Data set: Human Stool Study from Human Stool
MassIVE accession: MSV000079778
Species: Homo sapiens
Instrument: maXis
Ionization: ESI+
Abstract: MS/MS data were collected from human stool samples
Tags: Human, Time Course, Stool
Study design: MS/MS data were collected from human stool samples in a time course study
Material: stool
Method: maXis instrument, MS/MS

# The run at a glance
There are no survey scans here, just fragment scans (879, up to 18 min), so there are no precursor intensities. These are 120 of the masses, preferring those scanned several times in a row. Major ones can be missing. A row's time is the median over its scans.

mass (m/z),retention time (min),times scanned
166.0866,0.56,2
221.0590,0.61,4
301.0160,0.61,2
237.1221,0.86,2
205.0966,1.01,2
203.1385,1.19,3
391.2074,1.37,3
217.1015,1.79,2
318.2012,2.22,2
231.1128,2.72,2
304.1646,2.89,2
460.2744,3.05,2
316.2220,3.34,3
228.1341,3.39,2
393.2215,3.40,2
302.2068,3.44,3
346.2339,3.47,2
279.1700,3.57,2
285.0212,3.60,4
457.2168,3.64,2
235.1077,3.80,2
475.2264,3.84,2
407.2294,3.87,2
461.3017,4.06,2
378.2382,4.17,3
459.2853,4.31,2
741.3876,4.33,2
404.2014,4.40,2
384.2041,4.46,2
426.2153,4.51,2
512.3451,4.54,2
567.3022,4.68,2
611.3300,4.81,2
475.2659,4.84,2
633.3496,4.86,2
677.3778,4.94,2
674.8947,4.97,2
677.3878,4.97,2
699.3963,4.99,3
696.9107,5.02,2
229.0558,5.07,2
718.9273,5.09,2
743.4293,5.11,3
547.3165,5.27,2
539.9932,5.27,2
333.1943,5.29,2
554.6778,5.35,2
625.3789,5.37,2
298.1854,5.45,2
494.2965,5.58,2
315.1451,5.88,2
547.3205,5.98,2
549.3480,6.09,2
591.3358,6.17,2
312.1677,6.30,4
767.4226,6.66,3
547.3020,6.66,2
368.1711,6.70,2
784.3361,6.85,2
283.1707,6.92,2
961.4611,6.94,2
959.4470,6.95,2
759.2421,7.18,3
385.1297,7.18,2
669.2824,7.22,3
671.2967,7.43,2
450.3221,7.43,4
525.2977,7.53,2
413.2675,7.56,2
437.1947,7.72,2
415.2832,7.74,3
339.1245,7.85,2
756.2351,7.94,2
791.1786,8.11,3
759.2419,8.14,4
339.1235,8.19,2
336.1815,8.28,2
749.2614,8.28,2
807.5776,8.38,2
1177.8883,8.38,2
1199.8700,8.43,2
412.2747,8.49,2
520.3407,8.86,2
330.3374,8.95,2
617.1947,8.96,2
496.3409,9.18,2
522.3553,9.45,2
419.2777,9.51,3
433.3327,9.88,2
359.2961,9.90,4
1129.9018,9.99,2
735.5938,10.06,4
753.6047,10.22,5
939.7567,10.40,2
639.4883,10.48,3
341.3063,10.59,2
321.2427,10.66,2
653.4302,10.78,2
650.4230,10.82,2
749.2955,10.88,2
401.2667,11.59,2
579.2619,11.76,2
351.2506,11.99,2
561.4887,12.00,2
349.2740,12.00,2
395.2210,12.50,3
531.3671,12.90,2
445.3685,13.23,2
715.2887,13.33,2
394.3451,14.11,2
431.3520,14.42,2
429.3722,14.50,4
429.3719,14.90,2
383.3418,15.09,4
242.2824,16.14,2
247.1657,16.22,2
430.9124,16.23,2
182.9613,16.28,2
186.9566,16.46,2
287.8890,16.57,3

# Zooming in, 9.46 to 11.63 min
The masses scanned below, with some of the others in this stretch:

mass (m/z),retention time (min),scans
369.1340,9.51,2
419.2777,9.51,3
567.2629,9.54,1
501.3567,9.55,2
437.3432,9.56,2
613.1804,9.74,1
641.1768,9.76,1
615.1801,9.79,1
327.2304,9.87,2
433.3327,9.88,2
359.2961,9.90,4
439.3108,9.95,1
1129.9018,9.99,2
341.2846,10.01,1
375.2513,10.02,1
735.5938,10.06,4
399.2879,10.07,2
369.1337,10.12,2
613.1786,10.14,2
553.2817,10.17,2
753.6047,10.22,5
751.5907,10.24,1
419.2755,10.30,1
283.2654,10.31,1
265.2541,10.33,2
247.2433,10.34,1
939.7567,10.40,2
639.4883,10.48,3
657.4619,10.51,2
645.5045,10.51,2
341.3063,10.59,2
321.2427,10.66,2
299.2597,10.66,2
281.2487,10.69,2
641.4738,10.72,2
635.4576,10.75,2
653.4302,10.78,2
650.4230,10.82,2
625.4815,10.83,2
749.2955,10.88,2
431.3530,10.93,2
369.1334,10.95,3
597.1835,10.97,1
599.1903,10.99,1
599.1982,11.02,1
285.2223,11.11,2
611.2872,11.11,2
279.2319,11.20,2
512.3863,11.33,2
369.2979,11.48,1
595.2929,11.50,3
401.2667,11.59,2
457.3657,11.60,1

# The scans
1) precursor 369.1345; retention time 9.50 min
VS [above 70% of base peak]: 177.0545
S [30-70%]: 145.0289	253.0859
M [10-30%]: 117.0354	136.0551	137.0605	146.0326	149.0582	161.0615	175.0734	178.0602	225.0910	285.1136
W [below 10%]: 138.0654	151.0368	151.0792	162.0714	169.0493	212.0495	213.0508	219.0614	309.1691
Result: [M+H]+ of C21H20O6, probably curcumin, COc1cc(C=CC(=O)CC(=O)C=Cc2ccc(O)c(OC)c2)ccc1O. Estimated probability 0.82.
Fragment ions:
- 137.0605 C8H9O2+
- 145.0289 C9H5O2+
- 161.0615 C10H9O2+
- 169.0493 C8H9O4+
- 177.0545 C10H9O3+ feruloyl acylium
- 225.0910 C15H13O2+
- 253.0859 C16H13O3+
- 285.1136 C17H17O4+
Chance of each structure for C21H20O6 [M+H]+:
- curcumin, COc1cc(C=CC(=O)CC(=O)C=Cc2ccc(O)c(OC)c2)ccc1O, p=82%
- none of these, p=18%

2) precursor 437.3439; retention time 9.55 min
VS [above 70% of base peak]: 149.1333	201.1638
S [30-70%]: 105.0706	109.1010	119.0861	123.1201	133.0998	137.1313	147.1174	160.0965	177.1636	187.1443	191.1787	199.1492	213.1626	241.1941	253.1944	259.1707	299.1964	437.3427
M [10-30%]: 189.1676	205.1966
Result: The ion is C30H45O2+.

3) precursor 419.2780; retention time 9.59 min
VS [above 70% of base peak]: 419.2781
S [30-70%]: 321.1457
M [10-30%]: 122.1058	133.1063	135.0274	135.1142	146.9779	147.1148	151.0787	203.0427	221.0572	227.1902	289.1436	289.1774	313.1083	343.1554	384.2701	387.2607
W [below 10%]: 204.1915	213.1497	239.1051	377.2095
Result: Ion formula probably C25H39O5+. This scan alone may not settle the call. Much of the strong signal is not assigned to this ion.

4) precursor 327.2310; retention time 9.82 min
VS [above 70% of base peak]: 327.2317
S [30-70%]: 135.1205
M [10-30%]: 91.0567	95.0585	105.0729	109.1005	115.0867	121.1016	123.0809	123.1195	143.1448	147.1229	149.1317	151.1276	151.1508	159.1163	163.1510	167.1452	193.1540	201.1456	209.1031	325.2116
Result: Ion formula probably C22H31O2+. This scan alone may not settle the call. Much of the strong signal is not assigned to this ion.

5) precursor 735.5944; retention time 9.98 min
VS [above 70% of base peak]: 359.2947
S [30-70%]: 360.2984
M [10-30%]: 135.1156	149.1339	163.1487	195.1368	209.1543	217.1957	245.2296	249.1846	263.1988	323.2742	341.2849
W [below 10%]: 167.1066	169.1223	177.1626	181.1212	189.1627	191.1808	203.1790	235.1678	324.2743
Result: Tentatively CC(CCC(=O)OC1CCC2(C)C(CCC3C2CCC2(C)C(C(C)CCC(=O)O)CCC32)C1)C1CCC2C3CCC4CC(O)CCC4(C)C3CCC12C or a related isomer (C48H78O5, [M+H]+). Estimated probability 0.51.
Fragment ions:
- 149.1339 C11H17+
- 163.1487 C12H19+
- 167.1066 C10H15O2+
- 169.1223 C10H17O2+
- 191.1808 C14H23+
- 209.1543 C13H21O2+
- 217.1957 C16H25+
- 249.1846 C16H25O2+
- 323.2742 C24H35+
- 341.2849 C24H37O+
- 359.2947 C24H39O2+
Chance of each structure for C48H78O5 [M+H]+:
- CC(CCC(=O)OC1CCC2(C)C(CCC3C2CCC2(C)C(C(C)CCC(=O)O)CCC32)C1)C1CCC2C3CCC4CC(O)CCC4(C)C3CCC12C, p=25%
- CC(CCC(=O)OC(=O)CCC(C)C1CCC2C3CCC4CC(O)CCC4(C)C3CCC12C)C1CCC2C3CCC4CC(O)CCC4(C)C3CCC12C, p=4%
- none of these, p=71%

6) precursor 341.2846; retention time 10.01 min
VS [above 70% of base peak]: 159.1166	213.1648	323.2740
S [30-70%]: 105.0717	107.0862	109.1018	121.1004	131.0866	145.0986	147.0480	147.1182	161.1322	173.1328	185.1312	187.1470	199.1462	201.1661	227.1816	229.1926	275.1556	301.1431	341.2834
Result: The ion is C24H37O+. Estimated probability 1.00. Likely class: Steroids and steroid derivatives.
Fragment ions:
- 107.0862 C8H11+
- 109.1018 C8H13+
- 131.0866 C10H11+
- 147.1182 C11H15+
- 159.1166 C12H15+
- 161.1322 C12H17+
- 173.1328 C13H17+
- 201.1661 C15H21+
- 213.1648 C16H21+
- 227.1816 C17H23+
- 323.2740 C24H35+
- 341.2834 precursor

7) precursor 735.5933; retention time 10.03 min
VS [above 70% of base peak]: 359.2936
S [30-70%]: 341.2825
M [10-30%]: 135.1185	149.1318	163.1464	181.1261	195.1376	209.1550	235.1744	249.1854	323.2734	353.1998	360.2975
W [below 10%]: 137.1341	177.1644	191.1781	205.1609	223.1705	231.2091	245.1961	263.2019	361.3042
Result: Ion formula probably C48H79O5+. This scan alone may not settle the call.

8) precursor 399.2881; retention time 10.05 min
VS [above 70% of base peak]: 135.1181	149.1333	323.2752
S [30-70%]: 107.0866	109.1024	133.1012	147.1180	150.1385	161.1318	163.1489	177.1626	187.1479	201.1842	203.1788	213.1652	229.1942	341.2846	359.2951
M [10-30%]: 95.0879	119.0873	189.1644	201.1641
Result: Level 2: Lithocholic acid | C24H40O3 | [M+Na]+ | CC(CCC(=O)O)C1CCC2C3CCC4CC(O)CCC4(C)C3CCC12C. Belongs to Steroids and steroid derivatives.
Fragment ions:
- 107.0866 C8H11+
- 109.1024 C8H13+
- 133.1012 C10H13+
- 135.1181 C10H15+
- 147.1180 C11H15+
- 149.1333 C11H17+
- 163.1489 C12H19+
- 189.1644 C14H21+
- 201.1641 C15H21+
- 213.1652 C16H21+
- 323.2752 C24H35+

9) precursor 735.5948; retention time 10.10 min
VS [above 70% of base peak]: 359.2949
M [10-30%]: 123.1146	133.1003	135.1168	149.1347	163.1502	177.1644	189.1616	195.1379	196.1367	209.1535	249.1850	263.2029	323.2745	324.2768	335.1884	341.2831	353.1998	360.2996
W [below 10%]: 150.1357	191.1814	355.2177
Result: Tentatively CC(CCC(=O)OC1CCC2(C)C(CCC3C2CCC2(C)C(C(C)CCC(=O)O)CCC32)C1)C1CCC2C3CCC4CC(O)CCC4(C)C3CCC12C or a related isomer (C48H78O5, [M+H]+). Estimated probability 0.51.
Fragment ions:
- 135.1168 C10H15+
- 177.1644 C13H21+
- 191.1814 C14H23+
- 195.1379 C12H19O2+
- 209.1535 C13H21O2+
- 249.1850 C16H25O2+
- 263.2029 C17H27O2+
- 323.2745 C24H35+
- 335.1884 C19H27O5+
- 359.2949 C24H39O2+
Chance of each structure for C48H78O5 [M+H]+:
- CC(CCC(=O)OC1CCC2(C)C(CCC3C2CCC2(C)C(C(C)CCC(=O)O)CCC32)C1)C1CCC2C3CCC4CC(O)CCC4(C)C3CCC12C, p=24%
- CC(CCC(=O)OC(=O)CCC(C)C1CCC2C3CCC4CC(O)CCC4(C)C3CCC12C)C1CCC2C3CCC4CC(O)CCC4(C)C3CCC12C, p=4%
- none of these, p=72%

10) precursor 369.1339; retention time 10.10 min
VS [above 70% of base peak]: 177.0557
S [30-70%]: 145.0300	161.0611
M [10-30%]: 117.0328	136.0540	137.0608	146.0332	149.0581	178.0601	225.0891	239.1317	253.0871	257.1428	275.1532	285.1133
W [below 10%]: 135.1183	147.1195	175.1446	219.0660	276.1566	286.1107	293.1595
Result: C21H21O6+; most likely C21H20O6 as [M+H]+. No structure assigned. This scan alone may not settle the call. Estimated probability 0.74.
Fragment ions:
- 135.1183 C10H15+
- 137.0608 C8H9O2+
- 145.0300 C9H5O2+
- 161.0611 C10H9O2+
- 177.0557 C10H9O3+
- 219.0660 C12H11O4+
- 253.0871 C16H13O3+
- 285.1133 C17H17O4+

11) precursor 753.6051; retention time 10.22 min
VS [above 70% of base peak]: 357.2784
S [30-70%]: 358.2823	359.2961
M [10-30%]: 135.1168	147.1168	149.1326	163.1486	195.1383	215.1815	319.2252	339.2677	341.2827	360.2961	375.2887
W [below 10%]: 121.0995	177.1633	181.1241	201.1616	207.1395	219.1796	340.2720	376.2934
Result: Ion formula probably C48H81O6+. Estimated probability 0.69. Likely class: Steroids and steroid derivatives.
Fragment ions:
- 135.1168 C10H15+
- 147.1168 C11H15+
- 149.1326 C11H17+
- 163.1486 C12H19+
- 181.1241 C11H17O2+
- 195.1383 C12H19O2+
- 207.1395 C13H19O2+
- 215.1815 C16H23+
- 339.2677 C24H35O+
- 357.2784 C24H37O2+
- 359.2961 C24H39O2+
- 375.2887 C24H39O3+

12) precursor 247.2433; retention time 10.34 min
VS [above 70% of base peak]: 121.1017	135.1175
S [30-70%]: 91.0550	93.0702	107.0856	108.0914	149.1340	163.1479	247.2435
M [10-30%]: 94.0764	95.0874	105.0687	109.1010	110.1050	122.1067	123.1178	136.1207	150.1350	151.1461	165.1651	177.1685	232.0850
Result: The ion is C18H31+. Estimated probability 1.00.
Fragment ions:
- 91.0550 C7H7+
- 93.0702 C7H9+
- 107.0856 C8H11+
- 109.1010 C8H13+
- 121.1017 C9H13+
- 123.1178 C9H15+
- 135.1175 C10H15+
- 149.1340 C11H17+
- 163.1479 C12H19+
- 165.1651 C12H21+
- 247.2435 precursor

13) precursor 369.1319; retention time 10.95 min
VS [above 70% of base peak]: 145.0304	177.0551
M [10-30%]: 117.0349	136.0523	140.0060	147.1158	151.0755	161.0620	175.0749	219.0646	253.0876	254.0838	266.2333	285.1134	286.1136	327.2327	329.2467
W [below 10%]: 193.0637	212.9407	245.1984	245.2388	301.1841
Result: The ion is C21H21O6+. This scan alone may not settle the call.

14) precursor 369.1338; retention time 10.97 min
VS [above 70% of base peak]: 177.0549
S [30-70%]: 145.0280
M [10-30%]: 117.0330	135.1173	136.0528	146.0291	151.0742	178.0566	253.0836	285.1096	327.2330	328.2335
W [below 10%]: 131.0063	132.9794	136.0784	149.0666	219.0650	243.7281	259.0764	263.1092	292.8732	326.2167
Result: C21H21O6+; most likely C21H20O6 as [M+H]+. No structure assigned.

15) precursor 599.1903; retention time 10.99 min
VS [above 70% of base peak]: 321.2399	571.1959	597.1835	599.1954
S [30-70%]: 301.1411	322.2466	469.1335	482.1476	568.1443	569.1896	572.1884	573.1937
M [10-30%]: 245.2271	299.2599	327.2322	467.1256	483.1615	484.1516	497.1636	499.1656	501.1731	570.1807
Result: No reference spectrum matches. Formula: undetermined. Precursor loses CO to 571.1959.

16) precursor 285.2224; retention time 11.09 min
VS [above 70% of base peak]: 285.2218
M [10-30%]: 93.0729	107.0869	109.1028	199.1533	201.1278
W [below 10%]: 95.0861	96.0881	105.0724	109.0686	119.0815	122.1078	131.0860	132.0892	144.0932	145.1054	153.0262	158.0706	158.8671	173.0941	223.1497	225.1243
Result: Ion formula probably C20H29O+.

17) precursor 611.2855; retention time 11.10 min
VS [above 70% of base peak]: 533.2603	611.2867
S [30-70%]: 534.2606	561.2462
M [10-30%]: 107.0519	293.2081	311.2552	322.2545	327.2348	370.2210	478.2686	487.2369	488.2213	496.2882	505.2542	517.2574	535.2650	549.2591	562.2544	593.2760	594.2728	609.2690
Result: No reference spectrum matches. Formula: undetermined. Precursor loses H2O to 593.2760.

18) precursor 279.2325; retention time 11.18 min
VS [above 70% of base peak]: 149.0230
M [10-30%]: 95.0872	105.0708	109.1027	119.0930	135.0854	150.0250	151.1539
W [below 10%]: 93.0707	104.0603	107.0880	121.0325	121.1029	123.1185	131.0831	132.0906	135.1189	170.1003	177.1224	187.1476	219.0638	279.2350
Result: Ion formula probably C18H31O2+. Much of the strong signal is not assigned to this ion.

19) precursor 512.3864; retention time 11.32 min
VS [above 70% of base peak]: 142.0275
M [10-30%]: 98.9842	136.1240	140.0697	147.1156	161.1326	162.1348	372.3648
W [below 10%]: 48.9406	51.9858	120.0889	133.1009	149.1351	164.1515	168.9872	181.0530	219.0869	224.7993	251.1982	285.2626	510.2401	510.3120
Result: Ion formula probably C29H55NO4P+. This scan alone may not settle the call. Estimated probability 0.79.
Fragment ions:
- 98.9842 H4O4P+
- 133.1009 C10H13+
- 161.1326 C12H17+
- 372.3648 C26H46N+

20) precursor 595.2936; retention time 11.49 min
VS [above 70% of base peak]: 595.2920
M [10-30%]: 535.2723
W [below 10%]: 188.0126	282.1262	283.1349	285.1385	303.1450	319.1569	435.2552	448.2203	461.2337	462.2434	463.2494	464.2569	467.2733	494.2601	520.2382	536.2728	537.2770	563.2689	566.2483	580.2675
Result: Ion formula probably C35H39N4O5+. Estimated probability 0.58. Likely class: Tetrapyrroles and derivatives.
Fragment ions:
- 282.1262 C16H16N3O2+
- 283.1349 C18H19O3+
- 285.1385 C20H17N2+
- 303.1450 C15H19N4O3+
- 464.2569 C27H34N3O4+
- 467.2733 C31H35N2O2+
- 494.2601 C32H34N2O3+•
- 520.2382 C33H32N2O4+•
- 535.2723 C33H35N4O3+
- 563.2689 C34H35N4O4+
- 580.2675 C34H36N4O5+•
- 595.2920 precursor
Chance of each structure for C35H38N4O5 [M+H]+:
- C=Cc1c(C)c2cc3nc(cc4nc(cc5[nH]c(cc1[nH]2)c(C)c5C(C)OC)C(C)=C4CCC(=O)O)C(CCC(=O)O)=C3C, p=15%
- C=Cc1c(C)c2cc3[nH]c(cc4nc(cc5nc(cc1[nH]2)C(C)=C5CCC(=O)O)C(CCC(=O)O)=C4C)c(C)c3C(C)OC, p=11%
- C=Cc1c2[nH]c(c1C)C=C1NC(=C3c4[nH]c(c(C)c4C(=O)C3C(=O)OC)C=c3[nH]c(c(C)c3C)=C2)C(CCC(=O)OC)C1C, p=7%
- none of these, p=67%

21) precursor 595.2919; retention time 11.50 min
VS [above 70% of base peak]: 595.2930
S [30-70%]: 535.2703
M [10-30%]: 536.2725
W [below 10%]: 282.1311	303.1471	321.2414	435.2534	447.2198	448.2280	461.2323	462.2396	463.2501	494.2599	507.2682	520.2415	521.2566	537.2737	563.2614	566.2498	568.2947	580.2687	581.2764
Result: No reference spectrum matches. Formula: undetermined. Precursor loses C2H4O2 to 535.2703, C5H8O4 to 463.2501.

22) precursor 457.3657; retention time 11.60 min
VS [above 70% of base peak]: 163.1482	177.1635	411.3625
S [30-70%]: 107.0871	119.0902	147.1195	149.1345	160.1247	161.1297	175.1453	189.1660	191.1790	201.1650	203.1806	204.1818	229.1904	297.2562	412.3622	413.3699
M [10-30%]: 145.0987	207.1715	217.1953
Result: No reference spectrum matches. Formula candidates: C25H49N2O5+ 0.69. If right, neutral C25H48N2O5, [M+H]+. If C25H49N2O5+: assigned product ions: 411.3625 C24H47N2O3+, 297.2562 C17H33N2O2+, 217.1953 C16H25+, 207.1715 C9H23N2O3+, 203.1806 C15H23+, 201.1650 C15H21+, 189.1660 C14H21+, 177.1635 C13H21+, 175.1453 C8H19N2O2+, 163.1482 C12H19+, 161.1297 C7H17N2O2+, 145.0987 C6H13N2O2+, 107.0871 C8H11+. Precursor loses CH2O2 to 411.3625.

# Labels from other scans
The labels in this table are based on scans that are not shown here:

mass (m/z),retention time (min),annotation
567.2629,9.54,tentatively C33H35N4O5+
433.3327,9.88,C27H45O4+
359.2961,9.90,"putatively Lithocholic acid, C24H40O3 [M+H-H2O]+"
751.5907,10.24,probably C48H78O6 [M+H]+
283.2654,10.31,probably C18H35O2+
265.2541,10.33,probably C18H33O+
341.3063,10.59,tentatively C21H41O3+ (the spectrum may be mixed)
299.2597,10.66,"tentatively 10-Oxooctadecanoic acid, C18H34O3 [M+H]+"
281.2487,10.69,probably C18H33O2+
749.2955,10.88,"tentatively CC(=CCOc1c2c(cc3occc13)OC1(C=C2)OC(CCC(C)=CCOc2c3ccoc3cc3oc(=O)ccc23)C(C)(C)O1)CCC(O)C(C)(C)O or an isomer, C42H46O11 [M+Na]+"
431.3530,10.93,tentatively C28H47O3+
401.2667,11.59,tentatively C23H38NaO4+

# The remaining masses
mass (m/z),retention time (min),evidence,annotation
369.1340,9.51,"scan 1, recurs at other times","likely curcumin, C21H20O6 [M+H]+ (perhaps background, or a peak's tail)"
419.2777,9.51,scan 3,tentatively C25H39O5+ (the spectrum may be mixed)
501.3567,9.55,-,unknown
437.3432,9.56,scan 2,probably C30H45O2+
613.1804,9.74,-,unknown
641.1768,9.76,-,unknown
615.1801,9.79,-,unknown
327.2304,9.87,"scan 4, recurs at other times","tentatively C22H31O2+ (the spectrum may be mixed) (perhaps background, or a peak's tail)"
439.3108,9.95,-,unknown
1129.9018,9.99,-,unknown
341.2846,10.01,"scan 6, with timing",probably [M+H-2H2O]+ of the molecule that gives 399.2879 (putatively Lithocholic acid)
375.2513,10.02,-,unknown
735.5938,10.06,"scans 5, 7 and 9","tentatively CC(CCC(=O)OC1CCC2(C)C(CCC3C2CCC2(C)C(C(C)CCC(=O)O)CCC32)C1)C1CCC2C3CCC4CC(O)CCC4(C)C3CCC12C or an isomer, C48H78O5 [M+H]+"
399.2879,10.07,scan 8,"putatively Lithocholic acid, C24H40O3 [M+Na]+"
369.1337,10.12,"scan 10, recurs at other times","probably C21H20O6 [M+H]+ (perhaps background, or a peak's tail)"
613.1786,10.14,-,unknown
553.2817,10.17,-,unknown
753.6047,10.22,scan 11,tentatively C48H81O6+
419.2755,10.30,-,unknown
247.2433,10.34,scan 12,C18H31+
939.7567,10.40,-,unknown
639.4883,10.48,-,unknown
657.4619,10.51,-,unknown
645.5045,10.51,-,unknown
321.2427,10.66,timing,probably [M+Na]+ of the molecule that gives 299.2597 (tentatively 10-Oxooctadecanoic acid)
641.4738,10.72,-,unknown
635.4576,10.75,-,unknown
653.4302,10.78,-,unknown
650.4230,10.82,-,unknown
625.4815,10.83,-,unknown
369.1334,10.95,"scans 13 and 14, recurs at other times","probably C21H20O6 [M+H]+ (perhaps background, or a peak's tail)"
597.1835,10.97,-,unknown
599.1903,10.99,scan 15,unknown
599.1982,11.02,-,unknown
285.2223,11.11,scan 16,tentatively C20H29O+
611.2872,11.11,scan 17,unknown
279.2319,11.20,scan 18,tentatively C18H31O2+ (the spectrum may be mixed)
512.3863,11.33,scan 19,tentatively C29H55NO4P+
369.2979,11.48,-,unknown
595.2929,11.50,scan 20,tentatively C35H39N4O5+
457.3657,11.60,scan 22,unknown

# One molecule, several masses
- At 10.07 min, 2 masses probably come from one molecule, putatively Lithocholic acid (C24H40O3): 399.2879 [M+Na]+ and 341.2846 [M+H-2H2O]+.
- At 10.66 min, 2 masses probably come from one molecule, tentatively 10-Oxooctadecanoic acid (C18H34O3): 299.2597 [M+H]+ and 321.2427 [M+Na]+.